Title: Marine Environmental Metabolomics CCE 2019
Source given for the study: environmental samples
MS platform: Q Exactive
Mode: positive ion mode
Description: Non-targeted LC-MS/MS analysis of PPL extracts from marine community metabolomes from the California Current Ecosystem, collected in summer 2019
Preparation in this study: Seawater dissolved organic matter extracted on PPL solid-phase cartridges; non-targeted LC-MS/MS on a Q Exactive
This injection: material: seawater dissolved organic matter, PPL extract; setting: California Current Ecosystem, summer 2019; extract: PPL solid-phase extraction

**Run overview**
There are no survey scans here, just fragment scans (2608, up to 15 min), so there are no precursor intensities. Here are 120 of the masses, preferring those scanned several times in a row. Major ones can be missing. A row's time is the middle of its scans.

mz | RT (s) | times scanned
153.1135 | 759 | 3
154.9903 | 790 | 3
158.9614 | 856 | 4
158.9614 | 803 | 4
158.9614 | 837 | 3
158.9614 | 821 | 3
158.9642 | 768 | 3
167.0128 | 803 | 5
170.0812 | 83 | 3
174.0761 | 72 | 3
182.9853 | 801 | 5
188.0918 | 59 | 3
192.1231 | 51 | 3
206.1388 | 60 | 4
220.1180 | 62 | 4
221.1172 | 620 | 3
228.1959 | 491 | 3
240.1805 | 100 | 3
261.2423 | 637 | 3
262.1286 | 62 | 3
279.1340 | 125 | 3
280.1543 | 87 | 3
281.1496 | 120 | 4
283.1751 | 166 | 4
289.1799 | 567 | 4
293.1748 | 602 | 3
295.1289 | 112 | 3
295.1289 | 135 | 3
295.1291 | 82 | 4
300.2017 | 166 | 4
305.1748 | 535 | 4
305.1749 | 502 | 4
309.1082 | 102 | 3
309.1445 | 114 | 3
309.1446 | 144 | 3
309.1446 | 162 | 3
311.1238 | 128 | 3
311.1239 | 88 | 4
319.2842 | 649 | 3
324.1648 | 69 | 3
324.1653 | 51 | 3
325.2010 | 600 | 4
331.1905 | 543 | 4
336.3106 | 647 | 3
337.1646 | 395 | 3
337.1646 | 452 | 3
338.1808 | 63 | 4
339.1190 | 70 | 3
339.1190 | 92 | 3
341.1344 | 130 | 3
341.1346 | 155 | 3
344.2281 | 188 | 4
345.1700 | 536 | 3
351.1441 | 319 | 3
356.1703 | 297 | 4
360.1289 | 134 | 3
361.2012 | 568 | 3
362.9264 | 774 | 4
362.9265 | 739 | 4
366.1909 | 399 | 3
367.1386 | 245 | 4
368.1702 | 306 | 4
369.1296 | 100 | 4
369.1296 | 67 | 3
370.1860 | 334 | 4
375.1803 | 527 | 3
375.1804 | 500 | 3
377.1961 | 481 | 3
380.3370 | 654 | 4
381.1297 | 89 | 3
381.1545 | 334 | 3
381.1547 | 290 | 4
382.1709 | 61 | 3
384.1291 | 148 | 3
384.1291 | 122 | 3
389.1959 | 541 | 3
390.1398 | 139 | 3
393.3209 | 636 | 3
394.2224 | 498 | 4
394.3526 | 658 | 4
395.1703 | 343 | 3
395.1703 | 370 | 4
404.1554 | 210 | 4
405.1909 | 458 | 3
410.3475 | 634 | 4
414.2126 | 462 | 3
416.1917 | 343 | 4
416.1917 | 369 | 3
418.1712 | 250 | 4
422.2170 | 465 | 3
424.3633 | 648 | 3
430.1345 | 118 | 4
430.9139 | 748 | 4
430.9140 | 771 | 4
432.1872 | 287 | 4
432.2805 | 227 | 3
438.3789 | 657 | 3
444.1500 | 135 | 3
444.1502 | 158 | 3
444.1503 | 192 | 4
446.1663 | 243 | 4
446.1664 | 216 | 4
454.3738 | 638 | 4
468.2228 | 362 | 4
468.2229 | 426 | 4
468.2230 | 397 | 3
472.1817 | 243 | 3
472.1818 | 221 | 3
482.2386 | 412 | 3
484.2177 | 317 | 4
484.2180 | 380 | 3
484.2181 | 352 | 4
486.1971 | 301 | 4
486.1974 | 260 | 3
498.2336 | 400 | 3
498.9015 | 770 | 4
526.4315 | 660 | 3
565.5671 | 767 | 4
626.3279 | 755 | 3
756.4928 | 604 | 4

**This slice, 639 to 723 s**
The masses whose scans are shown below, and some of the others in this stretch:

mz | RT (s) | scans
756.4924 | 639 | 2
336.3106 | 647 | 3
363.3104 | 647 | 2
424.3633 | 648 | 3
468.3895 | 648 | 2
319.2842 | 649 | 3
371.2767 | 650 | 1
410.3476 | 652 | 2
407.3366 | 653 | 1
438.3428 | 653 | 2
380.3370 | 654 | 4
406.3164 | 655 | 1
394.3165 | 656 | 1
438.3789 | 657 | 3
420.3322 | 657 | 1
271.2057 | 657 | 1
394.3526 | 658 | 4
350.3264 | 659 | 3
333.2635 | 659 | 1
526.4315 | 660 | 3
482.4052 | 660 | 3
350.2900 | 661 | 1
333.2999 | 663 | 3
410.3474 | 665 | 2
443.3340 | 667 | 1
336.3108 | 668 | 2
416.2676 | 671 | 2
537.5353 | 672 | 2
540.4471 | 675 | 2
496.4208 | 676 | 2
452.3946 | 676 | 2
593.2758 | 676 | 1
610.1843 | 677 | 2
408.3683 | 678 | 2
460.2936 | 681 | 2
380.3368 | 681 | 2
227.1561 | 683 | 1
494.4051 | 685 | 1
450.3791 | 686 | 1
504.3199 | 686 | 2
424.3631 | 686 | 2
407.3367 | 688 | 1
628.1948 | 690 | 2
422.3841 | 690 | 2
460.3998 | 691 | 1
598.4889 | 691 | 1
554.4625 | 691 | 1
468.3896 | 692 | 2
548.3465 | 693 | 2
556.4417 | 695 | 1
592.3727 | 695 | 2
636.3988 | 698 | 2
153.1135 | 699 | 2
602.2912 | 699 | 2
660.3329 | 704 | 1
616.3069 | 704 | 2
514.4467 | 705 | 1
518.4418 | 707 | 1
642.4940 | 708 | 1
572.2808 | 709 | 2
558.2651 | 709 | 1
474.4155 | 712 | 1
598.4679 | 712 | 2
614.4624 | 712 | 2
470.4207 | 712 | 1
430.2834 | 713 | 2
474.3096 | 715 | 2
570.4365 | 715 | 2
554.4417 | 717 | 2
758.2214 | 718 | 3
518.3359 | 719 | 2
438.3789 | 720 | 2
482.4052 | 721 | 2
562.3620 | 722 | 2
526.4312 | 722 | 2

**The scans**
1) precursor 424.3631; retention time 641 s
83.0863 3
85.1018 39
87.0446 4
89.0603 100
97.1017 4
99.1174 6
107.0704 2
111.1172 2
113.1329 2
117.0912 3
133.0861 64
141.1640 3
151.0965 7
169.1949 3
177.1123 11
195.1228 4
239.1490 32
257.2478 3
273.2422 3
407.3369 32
[M+NH4]+ of C22H46O6; probably Laureth-5, CCCCCCCCCCCCOCCOCCOCCOCCOCCO or a near isomer. Likely class: Organooxygen compounds.
Peak assignments: 239.1490 = C10H23O6+ (loss of C12H27N); 195.1228 = C8H19O5+; 151.0965 = C6H15O4+; 99.1174 = C7H15+; 85.1018 = C6H13+

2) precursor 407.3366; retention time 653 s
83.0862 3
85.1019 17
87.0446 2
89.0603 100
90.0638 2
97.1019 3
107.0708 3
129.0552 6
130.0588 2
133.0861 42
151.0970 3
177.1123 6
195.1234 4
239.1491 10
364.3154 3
Comes out with scan 1, and the two masses fit one molecule, C22H46O6, as [M+NH4]+ there and [M+H]+ here. Formula C22H46O6, ion [M+H]+. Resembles Laureth-5 (C(CCCCCC)CCCCCOCCOCCOCCOCCOCCO) but not peak for peak; possibly an isomer. The spectrum does not place double bonds or branches. Compound class: Organooxygen compounds.
Peak assignments: 239.1491 = C10H23O6+ (loss of C12H24); 195.1234 = C8H19O5+; 151.0970 = C6H15O4+; 97.1019 = C7H13+; 87.0446 = C4H7O2+; 85.1019 = C6H13+; 83.0862 = C6H11+

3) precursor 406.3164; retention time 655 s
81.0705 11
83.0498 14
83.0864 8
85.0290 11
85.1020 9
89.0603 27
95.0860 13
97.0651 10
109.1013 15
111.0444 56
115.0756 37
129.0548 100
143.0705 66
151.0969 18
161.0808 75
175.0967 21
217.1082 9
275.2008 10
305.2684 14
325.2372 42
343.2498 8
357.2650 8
C21H44NO6+; most likely C21H40O6 as [M+NH4]+. No structure assigned.
Peak assignments: 357.2650 = C20H37O5+; 343.2498 = C19H35O5+; 275.2008 = C18H27O2+; 217.1082 = C10H17O5+; 175.0967 = C8H15O4+; 161.0808 = C7H13O4+; 151.0969 = C6H15O4+; 143.0705 = C7H11O3+; 129.0548 = C6H9O3+; 115.0756 = C6H11O2+; 111.0444 = C6H7O2+; 109.1013 = C8H13+; 97.0651 = C6H9O+; 95.0860 = C7H11+; 85.1020 = C6H13+; 85.0290 = C4H5O2+; 83.0864 = C6H11+; 83.0498 = C5H7O+; 81.0705 = C6H9+

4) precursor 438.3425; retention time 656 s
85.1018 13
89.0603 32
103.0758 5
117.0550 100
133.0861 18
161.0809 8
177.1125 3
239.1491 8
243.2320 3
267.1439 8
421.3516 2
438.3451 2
C22H48NO7+; most likely C22H44O7 as [M+NH4]+. No structure assigned.
Possible structures for C22H44O7 [M+NH4]+ (probability): CCCCCCCCCCCOCCOCCOCCOCCOCC(=O)OC (in silico), p=0.17; not listed, p=0.83
Peak assignments: 438.3451 = C22H48NO7+ (precursor); 239.1491 = C10H23O6+ (loss of C12H25NO); 161.0809 = C7H13O4+; 133.0861 = C6H13O3+; 117.0550 = C5H9O3+; 103.0758 = C5H11O2+; 89.0603 = C4H9O2+; 85.1018 = C6H13+

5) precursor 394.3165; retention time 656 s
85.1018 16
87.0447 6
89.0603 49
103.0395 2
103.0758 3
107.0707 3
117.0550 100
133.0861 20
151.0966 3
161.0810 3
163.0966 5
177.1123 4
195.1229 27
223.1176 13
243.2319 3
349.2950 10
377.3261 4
C20H44NO6+; most likely C20H40O6 as [M+NH4]+. No structure assigned. Likely class: Carboxylic acids and derivatives.
Possible structures for C20H40O6 [M+NH4]+ (probability): CCCCCCCCCCCOCCOCCOCCOCC(=O)OC (in silico), p=0.12; not listed, p=0.88
Peak assignments: 223.1176 = C9H19O6+ (loss of C11H25N); 195.1229 = C8H19O5+ (loss of C12H25NO); 177.1123 = C8H17O4+; 163.0966 = C7H15O4+; 133.0861 = C6H13O3+; 117.0550 = C5H9O3+; 89.0603 = C4H9O2+; 87.0447 = C4H7O2+; 85.1018 = C6H13+

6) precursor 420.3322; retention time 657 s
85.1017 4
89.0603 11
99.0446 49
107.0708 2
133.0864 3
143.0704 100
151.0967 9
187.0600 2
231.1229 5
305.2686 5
C22H46NO6+; most likely C22H42O6 as [M+NH4]+. No structure assigned.
Peak assignments: 231.1229 = C11H19O5+; 151.0967 = C6H15O4+; 143.0704 = C7H11O3+; 99.0446 = C5H7O2+; 85.1017 = C6H13+

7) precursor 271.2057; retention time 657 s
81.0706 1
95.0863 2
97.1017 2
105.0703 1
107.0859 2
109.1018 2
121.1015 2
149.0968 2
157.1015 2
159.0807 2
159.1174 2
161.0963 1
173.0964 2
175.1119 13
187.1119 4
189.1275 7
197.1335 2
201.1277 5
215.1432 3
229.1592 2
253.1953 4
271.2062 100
The ion is C19H27O+.
Peak assignments: 271.2062 = C19H27O+ (precursor); 253.1953 = C19H25+ (loss of H2O); 229.1592 = C16H21O+ (loss of C3H6); 215.1432 = C15H19O+ (loss of C4H8); 201.1277 = C14H17O+ (loss of C5H10); 197.1335 = C15H17+ (loss of C4H10O); 189.1275 = C13H17O+ (loss of C6H10); 187.1119 = C13H15O+ (loss of C6H12); 175.1119 = C12H15O+ (loss of C7H12); 173.0964 = C12H13O+ (loss of C7H14); 161.0963 = C11H13O+ (loss of C8H14); 159.1174 = C12H15+ (loss of C7H12O); 159.0807 = C11H11O+ (loss of C8H16); 157.1015 = C12H13+ (loss of C7H14O); 149.0968 = C10H13O+ (loss of C9H14); 121.1015 = C9H13+ (loss of C10H14O); 109.1018 = C8H13+ (loss of C11H14O); 107.0859 = C8H11+ (loss of C11H16O); 105.0703 = C8H9+ (loss of C11H18O); 97.1017 = C7H13+ (loss of C12H14O); 95.0863 = C7H11+ (loss of C12H16O); 81.0706 = C6H9+ (loss of C13H18O)

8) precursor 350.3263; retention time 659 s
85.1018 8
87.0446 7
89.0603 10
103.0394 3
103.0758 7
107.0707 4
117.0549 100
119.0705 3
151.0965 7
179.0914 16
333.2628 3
C19H44NO4+; most likely C19H40O4 as [M+NH4]+. No structure assigned. Likely class: Organooxygen compounds.
Possible structures for C19H40O4 [M+NH4]+ (probability): 2-[2-(2-tridecoxyethoxy)ethoxy]ethanol, CCCCCCCCCCCCCOCCOCCOCCO, p=0.48; not listed, p=0.52
Peak assignments: 151.0965 = C6H15O4+ (loss of C13H29N); 117.0549 = C5H9O3+; 107.0707 = C4H11O3+; 103.0758 = C5H11O2+; 87.0446 = C4H7O2+; 85.1018 = C6H13+

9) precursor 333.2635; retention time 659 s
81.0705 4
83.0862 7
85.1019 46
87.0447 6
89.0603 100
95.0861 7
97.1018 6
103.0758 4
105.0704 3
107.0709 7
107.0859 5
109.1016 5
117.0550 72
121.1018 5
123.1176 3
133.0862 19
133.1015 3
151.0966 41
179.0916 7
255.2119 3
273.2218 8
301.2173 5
C18H37O5+; most likely C18H36O5 as [M+H]+. No structure assigned.
Peak assignments: 179.0916 = C7H15O5+ (loss of C11H22); 151.0966 = C6H15O4+ (loss of C12H22O); 121.1018 = C9H13+; 117.0550 = C5H9O3+; 109.1016 = C8H13+; 107.0859 = C8H11+; 107.0709 = C4H11O3+; 97.1018 = C7H13+; 95.0861 = C7H11+; 87.0447 = C4H7O2+; 85.1019 = C6H13+; 83.0862 = C6H11+

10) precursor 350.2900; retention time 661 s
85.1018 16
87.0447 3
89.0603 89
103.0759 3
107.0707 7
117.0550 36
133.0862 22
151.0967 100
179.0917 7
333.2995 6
Elutes with scan 9, and the two masses fit one molecule, C18H36O5, as [M+H]+ there and [M+NH4]+ here. That would make the ion C18H40NO5+.
Possible structures for C18H36O5 [M+NH4]+ (probability): CCCCCCCCCCCOCCOCCOCC(=O)OC (in silico), p=0.08; CCCCCCCCCCCOCCOCCOCCOC=O (in silico), p=0.04; not listed, p=0.88
Peak assignments: 179.0917 = C7H15O5+ (loss of C11H25N); 151.0967 = C6H15O4+ (loss of C12H25NO); 117.0550 = C5H9O3+; 107.0707 = C4H11O3+; 85.1018 = C6H13+

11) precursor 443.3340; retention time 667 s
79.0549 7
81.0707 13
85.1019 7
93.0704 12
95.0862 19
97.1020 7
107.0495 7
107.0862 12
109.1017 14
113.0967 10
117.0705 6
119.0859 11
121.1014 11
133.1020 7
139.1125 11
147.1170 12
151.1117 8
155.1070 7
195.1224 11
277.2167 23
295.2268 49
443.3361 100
Ion formula probably C23H48NaO6+. Another ion of the same compound would help confirm this.
Peak assignments: 443.3361 = C23H48NaO6+ (precursor); 155.1070 = C9H15O2+; 151.1117 = C10H15O+; 147.1170 = C11H15+; 139.1125 = C9H15O+; 133.1020 = C10H13+; 121.1014 = C9H13+; 119.0859 = C9H11+; 117.0705 = C9H9+; 113.0967 = C7H13O+; 109.1017 = C8H13+; 107.0862 = C8H11+; 107.0495 = C7H7O+; 97.1020 = C7H13+; 95.0862 = C7H11+; 93.0704 = C7H9+; 85.1019 = C6H13+; 81.0707 = C6H9+; 79.0549 = C6H7+

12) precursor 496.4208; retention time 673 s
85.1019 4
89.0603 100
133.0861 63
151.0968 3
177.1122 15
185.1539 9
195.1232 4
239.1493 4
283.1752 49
C26H58NO7+; most likely C26H54O7 as [M+NH4]+. No structure assigned. Likely class: Organooxygen compounds.
Peak assignments: 239.1493 = C10H23O6+; 185.1539 = C11H21O2+; 85.1019 = C6H13+

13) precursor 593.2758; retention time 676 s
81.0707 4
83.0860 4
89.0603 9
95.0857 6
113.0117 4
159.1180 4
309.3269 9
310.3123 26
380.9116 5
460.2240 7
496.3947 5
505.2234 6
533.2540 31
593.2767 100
Ion formula probably C35H37N4O5+. Another ion of the same compound would help confirm this.

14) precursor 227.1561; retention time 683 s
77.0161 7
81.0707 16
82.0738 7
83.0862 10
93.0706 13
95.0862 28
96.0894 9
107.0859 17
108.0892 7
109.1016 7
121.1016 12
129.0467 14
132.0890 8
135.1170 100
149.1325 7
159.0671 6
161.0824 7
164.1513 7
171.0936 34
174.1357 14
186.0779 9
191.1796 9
Ion formula probably C14H24Cl+.
Peak assignments: 191.1796 = C14H23+ (loss of HCl); 171.0936 = C10H16Cl+ (loss of C4H8); 149.1325 = C11H17+ (loss of C3H7Cl); 135.1170 = C10H15+ (loss of C4H9Cl); 129.0467 = C7H10Cl+ (loss of C7H14); 121.1016 = C9H13+ (loss of C5H11Cl); 109.1016 = C8H13+ (loss of C6H11Cl); 107.0859 = C8H11+ (loss of C6H13Cl); 95.0862 = C7H11+ (loss of C7H13Cl); 93.0706 = C7H9+ (loss of C7H15Cl); 83.0862 = C6H11+ (loss of C8H13Cl); 81.0707 = C6H9+ (loss of C8H15Cl); 77.0161 = C3H6Cl+ (loss of C11H18)

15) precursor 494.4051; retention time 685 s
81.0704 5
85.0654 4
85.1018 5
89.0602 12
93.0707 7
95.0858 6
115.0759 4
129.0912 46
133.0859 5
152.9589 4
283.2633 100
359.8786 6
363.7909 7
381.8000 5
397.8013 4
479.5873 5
Ion formula probably C26H56NO7+. Another ion of the same compound would help confirm this. Much of the strong signal is not assigned to this ion.

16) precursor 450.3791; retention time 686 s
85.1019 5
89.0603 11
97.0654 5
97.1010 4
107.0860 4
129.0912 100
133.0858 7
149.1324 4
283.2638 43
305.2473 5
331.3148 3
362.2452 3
Tentatively 2-[2-[2-(2-hydroxyethoxy)ethoxy]ethoxy]ethyl hexadecanoate, CCCCCCCCCCCCCCCC(=O)OCCOCCOCCOCCO or a related isomer (C24H48O6, [M+NH4]+).
Possible structures for C24H48O6 [M+NH4]+ (probability): 2-[2-[2-(2-hydroxyethoxy)ethoxy]ethoxy]ethyl hexadecanoate, CCCCCCCCCCCCCCCC(=O)OCCOCCOCCOCCO, p=0.29; not listed, p=0.71
Peak assignments: 129.0912 = C7H13O2+; 97.0654 = C6H9O+; 85.1019 = C6H13+

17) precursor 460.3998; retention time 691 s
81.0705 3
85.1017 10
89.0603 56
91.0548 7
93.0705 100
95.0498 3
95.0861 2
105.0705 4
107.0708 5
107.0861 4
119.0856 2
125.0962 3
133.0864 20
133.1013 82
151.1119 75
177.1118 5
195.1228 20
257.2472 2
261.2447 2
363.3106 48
C26H54NO5+; most likely C26H50O5 as [M+NH4]+. No structure assigned.
Peak assignments: 195.1228 = C8H19O5+; 151.1119 = C10H15O+; 133.1013 = C10H13+; 107.0708 = C4H11O3+; 93.0705 = C7H9+; 91.0548 = C7H7+; 85.1017 = C6H13+

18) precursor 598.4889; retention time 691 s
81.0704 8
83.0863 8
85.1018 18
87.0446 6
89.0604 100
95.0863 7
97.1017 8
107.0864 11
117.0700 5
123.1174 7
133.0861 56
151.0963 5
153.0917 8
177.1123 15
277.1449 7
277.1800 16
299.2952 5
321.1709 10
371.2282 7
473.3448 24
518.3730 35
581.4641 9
C31H68NO9+; most likely C31H64O9 as [M+NH4]+. No structure assigned.
Possible structures for C31H64O9 [M+NH4]+ (probability): CCCCCCCCCCCCCCCOCCOCCOCCOCCOCCOCCOCCOCCO, p=0.34; CC(C)CCCC(C)CCCC(C)CCOCCOCCOCCOCCOCCOCCOCCOCCO, p=0.03; not listed, p=0.63
Peak assignments: 581.4641 = C31H65O9+ (loss of NH3); 371.2282 = C16H35O9+; 299.2952 = C19H39O2+; 277.1800 = C17H25O3+; 153.0917 = C9H13O2+; 151.0963 = C6H15O4+; 123.1174 = C9H15+; 117.0700 = C9H9+; 107.0864 = C8H11+; 97.1017 = C7H13+; 95.0863 = C7H11+; 87.0446 = C4H7O2+; 85.1018 = C6H13+; 83.0863 = C6H11+; 81.0704 = C6H9+

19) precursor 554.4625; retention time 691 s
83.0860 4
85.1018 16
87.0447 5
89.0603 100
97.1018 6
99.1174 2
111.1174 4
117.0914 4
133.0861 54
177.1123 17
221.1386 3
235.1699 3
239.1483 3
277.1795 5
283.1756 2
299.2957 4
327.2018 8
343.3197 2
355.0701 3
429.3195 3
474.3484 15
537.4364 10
C29H64NO8+; most likely C29H60O8 as [M+NH4]+. No structure assigned. Likely class: Organooxygen compounds.
Possible structures for C29H60O8 [M+NH4]+ (probability): CCCCCCCCCCCCCCCOCCOCCOCCOCCOCCOCCOCCO, p=0.48; not listed, p=0.52
Peak assignments: 327.2018 = C14H31O8+; 117.0914 = C6H13O2+; 97.1018 = C7H13+; 87.0447 = C4H7O2+; 85.1018 = C6H13+; 83.0860 = C6H11+

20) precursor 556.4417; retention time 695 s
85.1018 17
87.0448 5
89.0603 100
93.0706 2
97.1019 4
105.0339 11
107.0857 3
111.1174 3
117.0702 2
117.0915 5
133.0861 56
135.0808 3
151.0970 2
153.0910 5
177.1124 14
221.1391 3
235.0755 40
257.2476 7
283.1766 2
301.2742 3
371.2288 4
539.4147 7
The ion is C28H62NO9+. Likely class: Organooxygen compounds.
Peak assignments: 257.2476 = C16H33O2+; 177.1124 = C8H17O4+; 153.0910 = C9H13O2+; 133.0861 = C6H13O3+; 117.0915 = C6H13O2+; 105.0339 = C7H5O+; 89.0603 = C4H9O2+; 87.0448 = C4H7O2+; 85.1018 = C6H13+

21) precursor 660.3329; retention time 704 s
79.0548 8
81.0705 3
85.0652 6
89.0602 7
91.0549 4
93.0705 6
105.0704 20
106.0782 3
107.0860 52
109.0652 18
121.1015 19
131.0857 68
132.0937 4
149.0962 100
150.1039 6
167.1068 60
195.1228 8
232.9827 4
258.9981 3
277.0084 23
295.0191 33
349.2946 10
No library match. No formula scored well. Small ions: 149.0962 C10H13O+, 131.0857 C10H11+, 121.1015 C9H13+, 109.0652 C7H9O+, 107.0860 C8H11+, 105.0704 C8H9+, 93.0705 C7H9+, 89.0602 C4H9O2+, 85.0652 C5H9O+, 79.0548 C6H7+.

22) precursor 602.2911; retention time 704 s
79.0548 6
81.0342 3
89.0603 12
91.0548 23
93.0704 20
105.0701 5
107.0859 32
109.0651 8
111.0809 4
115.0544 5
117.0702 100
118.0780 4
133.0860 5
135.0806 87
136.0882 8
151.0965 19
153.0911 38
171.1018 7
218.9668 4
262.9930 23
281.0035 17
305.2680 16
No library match. No formula scored well. Small ions: 171.1018 C9H15O3+, 135.0806 C9H11O+, 117.0702 C9H9+, 115.0544 C9H7+, 109.0651 C7H9O+, 107.0859 C8H11+, 93.0704 C7H9+, 91.0548 C7H7+, 89.0603 C4H9O2+, 79.0548 C6H7+. Possible markers: 91.0548 (benzyl or tropylium).

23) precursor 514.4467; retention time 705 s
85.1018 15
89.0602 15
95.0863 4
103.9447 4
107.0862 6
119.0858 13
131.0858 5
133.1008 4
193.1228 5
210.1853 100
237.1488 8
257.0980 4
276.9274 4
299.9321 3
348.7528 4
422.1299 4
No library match. No formula scored well. Small ions: 119.0858 C9H11+, 107.0862 C8H11+, 89.0602 C4H9O2+, 85.1018 C6H13+. Possible markers: 89.0602 (polyethylene glycol unit).

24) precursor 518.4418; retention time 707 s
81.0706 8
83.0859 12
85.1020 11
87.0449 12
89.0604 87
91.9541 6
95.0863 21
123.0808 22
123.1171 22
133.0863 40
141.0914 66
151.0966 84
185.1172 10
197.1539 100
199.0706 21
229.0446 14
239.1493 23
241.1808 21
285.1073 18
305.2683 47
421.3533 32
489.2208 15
C29H60NO6+; most likely C29H56O6 as [M+NH4]+. No structure assigned.
Peak assignments: 421.3533 = C23H49O6+ (loss of C6H11N); 241.1808 = C14H25O3+; 239.1493 = C10H23O6+; 197.1539 = C12H21O2+; 185.1172 = C10H17O3+; 151.0966 = C6H15O4+; 141.0914 = C8H13O2+; 123.1171 = C9H15+; 123.0808 = C8H11O+; 95.0863 = C7H11+; 87.0449 = C4H7O2+; 85.1020 = C6H13+; 83.0859 = C6H11+; 81.0706 = C6H9+

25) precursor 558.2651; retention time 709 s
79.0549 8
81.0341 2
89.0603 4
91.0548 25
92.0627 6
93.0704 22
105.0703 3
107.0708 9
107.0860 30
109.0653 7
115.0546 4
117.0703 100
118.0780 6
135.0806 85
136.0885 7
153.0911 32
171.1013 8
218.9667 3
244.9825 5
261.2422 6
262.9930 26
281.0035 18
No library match. No formula scored well. Small ions: 135.0806 C9H11O+, 117.0703 C9H9+, 109.0653 C7H9O+, 107.0860 C8H11+, 107.0708 C4H11O3+, 93.0704 C7H9+, 91.0548 C7H7+, 79.0549 C6H7+. Possible markers: 91.0548 (benzyl or tropylium).

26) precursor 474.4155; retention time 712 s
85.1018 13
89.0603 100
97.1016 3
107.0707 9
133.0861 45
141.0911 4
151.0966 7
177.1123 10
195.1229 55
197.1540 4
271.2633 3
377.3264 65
C27H56NO5+; most likely C27H52O5 as [M+NH4]+. No structure assigned.
Peak assignments: 197.1540 = C12H21O2+; 195.1229 = C8H19O5+; 151.0966 = C6H15O4+; 107.0707 = C4H11O3+; 85.1018 = C6H13+

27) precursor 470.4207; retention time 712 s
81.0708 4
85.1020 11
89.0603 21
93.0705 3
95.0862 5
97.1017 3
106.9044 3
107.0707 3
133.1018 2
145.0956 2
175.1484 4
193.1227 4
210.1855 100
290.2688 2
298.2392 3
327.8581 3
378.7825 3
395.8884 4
Ion formula probably C28H56NO4+.
Peak assignments: 210.1855 = C13H24NO+; 95.0862 = C7H11+; 85.1020 = C6H13+

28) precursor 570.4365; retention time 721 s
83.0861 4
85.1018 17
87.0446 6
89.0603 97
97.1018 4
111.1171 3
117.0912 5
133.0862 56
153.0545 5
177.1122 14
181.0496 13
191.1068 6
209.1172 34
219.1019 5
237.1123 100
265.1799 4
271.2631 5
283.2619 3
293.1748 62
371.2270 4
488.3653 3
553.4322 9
Ion formula probably C32H60NO7+. Another ion of the same compound would help confirm this.
Peak assignments: 237.1123 = C13H17O4+; 219.1019 = C13H15O3+; 209.1172 = C12H17O3+; 191.1068 = C12H15O2+; 181.0496 = C9H9O4+; 153.0545 = C8H9O3+; 117.0912 = C6H13O2+; 87.0446 = C4H7O2+; 85.1018 = C6H13+

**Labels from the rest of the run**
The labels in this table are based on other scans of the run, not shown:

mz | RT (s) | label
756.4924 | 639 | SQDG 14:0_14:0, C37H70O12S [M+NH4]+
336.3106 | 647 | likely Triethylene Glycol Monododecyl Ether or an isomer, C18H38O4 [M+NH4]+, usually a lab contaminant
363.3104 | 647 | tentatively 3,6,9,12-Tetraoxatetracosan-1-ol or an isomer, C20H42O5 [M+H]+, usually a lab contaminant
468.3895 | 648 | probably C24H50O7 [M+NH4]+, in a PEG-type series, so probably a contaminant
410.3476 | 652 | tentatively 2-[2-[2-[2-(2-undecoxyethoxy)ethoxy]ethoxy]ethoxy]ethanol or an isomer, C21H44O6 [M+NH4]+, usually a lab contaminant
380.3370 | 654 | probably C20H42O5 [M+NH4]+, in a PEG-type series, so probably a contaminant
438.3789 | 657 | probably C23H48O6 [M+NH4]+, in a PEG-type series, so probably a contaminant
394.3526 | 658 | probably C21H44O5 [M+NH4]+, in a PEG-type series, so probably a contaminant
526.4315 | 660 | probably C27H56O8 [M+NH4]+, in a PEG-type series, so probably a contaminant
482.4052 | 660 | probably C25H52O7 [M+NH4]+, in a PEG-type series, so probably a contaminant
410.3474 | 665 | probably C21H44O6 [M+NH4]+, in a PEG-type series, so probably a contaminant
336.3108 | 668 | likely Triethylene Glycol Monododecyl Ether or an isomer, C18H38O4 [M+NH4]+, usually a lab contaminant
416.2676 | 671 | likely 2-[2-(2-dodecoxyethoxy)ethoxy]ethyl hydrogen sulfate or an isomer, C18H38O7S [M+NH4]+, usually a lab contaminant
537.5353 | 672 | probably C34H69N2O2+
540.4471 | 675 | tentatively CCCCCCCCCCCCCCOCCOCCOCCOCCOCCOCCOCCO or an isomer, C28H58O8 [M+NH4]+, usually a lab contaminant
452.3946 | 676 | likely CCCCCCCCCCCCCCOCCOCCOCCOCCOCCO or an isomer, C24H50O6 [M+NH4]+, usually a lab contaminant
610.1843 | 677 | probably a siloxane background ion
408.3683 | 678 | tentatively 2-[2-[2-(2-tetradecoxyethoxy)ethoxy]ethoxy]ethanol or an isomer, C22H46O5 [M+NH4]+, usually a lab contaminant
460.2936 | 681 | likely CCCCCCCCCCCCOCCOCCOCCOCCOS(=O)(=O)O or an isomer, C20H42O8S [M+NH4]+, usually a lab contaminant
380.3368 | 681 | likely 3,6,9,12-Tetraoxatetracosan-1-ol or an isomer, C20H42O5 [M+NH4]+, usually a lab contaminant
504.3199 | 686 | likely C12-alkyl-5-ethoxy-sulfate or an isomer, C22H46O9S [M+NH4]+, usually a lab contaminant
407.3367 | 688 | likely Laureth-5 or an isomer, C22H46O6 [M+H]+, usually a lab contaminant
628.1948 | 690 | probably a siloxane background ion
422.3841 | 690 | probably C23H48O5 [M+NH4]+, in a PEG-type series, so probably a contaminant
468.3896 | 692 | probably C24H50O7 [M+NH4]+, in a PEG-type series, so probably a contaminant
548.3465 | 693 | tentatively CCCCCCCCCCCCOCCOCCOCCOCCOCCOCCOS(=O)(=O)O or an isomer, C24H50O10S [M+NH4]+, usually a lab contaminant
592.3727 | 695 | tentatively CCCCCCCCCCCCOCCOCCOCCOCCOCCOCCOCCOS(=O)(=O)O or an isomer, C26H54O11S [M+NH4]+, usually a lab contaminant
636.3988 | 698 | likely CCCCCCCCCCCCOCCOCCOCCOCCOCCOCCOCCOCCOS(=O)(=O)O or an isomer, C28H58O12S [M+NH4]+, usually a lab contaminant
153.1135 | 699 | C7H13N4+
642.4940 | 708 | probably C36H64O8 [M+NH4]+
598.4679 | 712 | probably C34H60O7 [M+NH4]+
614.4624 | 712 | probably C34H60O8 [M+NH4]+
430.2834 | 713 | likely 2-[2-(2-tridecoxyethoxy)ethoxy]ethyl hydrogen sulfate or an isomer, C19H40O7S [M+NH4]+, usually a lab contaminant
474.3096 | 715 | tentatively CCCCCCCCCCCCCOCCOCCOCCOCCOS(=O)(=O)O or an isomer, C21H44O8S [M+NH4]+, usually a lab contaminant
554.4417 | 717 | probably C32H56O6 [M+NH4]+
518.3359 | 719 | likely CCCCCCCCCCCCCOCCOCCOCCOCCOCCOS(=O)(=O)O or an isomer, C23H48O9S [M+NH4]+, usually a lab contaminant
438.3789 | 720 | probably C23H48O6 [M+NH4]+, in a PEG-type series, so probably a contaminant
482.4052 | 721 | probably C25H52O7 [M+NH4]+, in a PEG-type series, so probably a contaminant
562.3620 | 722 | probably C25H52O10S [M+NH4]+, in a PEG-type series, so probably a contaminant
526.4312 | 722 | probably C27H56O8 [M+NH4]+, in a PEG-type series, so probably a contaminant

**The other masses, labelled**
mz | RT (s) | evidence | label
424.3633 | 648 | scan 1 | likely Laureth-5 or an isomer, C22H46O6 [M+NH4]+, usually a lab contaminant
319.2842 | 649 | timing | probably [M+H]+ of the molecule that gives 336.3106 (likely Triethylene Glycol Monododecyl Ether or an isomer), usually a lab contaminant
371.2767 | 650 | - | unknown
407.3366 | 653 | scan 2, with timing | probably [M+H]+ of the molecule that gives 424.3633 (likely Laureth-5 or an isomer), usually a lab contaminant
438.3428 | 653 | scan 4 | probably C22H44O7 [M+NH4]+
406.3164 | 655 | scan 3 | probably C21H40O6 [M+NH4]+
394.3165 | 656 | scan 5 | probably C20H40O6 [M+NH4]+
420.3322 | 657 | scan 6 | probably C22H42O6 [M+NH4]+
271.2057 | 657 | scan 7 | C19H27O+
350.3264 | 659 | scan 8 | probably C19H40O4 [M+NH4]+, in a PEG-type series, so probably a contaminant
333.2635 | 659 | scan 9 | probably C18H36O5 [M+H]+
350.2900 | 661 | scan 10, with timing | probably [M+NH4]+ of the molecule that gives 333.2635 (C18H36O5)
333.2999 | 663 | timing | probably [M+H]+ of the molecule that gives 350.3264 (C19H40O4), in a PEG-type series, so probably a contaminant
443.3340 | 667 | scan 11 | tentatively C23H48NaO6+
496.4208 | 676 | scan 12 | probably C26H54O7 [M+NH4]+, in a PEG-type series, so probably a contaminant
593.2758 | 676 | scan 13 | tentatively C35H37N4O5+
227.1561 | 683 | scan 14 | tentatively C14H24Cl+
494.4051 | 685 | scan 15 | tentatively C26H56NO7+ (the spectrum may be mixed)
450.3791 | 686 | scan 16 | tentatively 2-[2-[2-(2-hydroxyethoxy)ethoxy]ethoxy]ethyl hexadecanoate or an isomer, C24H48O6 [M+NH4]+, usually a lab contaminant
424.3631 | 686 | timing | probably [M+NH4]+ of the molecule that gives 407.3367 (likely Laureth-5 or an isomer), usually a lab contaminant
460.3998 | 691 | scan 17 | probably C26H50O5 [M+NH4]+
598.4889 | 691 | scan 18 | probably C31H64O9 [M+NH4]+, in a PEG-type series, so probably a contaminant
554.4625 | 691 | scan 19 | probably C29H60O8 [M+NH4]+, in a PEG-type series, so probably a contaminant
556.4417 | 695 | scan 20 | C28H62NO9+, in a PEG-type series, so probably a contaminant
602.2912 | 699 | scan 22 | unknown
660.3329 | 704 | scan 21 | unknown
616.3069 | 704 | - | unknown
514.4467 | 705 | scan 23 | unknown
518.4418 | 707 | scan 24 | probably C29H56O6 [M+NH4]+
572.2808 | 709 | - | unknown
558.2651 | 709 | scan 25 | unknown
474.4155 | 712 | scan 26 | probably C27H52O5 [M+NH4]+
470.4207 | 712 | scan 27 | tentatively C28H56NO4+
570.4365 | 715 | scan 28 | tentatively C32H60NO7+
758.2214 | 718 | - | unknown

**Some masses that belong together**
- At 647 s, 2 masses probably come from one molecule, likely Triethylene Glycol Monododecyl Ether or an isomer (C18H38O4), usually a lab contaminant: 336.3106 [M+NH4]+ and 319.2842 [M+H]+.
- At 648 s, 2 masses probably come from one molecule, likely Laureth-5 or an isomer (C22H46O6), usually a lab contaminant: 424.3633 [M+NH4]+ and 407.3366 [M+H]+.
- At 659 s, 2 masses probably come from one molecule, C19H40O4, in a PEG-type series, so probably a contaminant: 350.3264 [M+NH4]+ and 333.2999 [M+H]+.
- At 659 s, 2 masses probably come from one molecule, C18H36O5: 333.2635 [M+H]+ and 350.2900 [M+NH4]+.
- At 688 s, 2 masses probably come from one molecule, likely Laureth-5 or an isomer (C22H46O6), usually a lab contaminant: 407.3367 [M+H]+ and 424.3631 [M+NH4]+.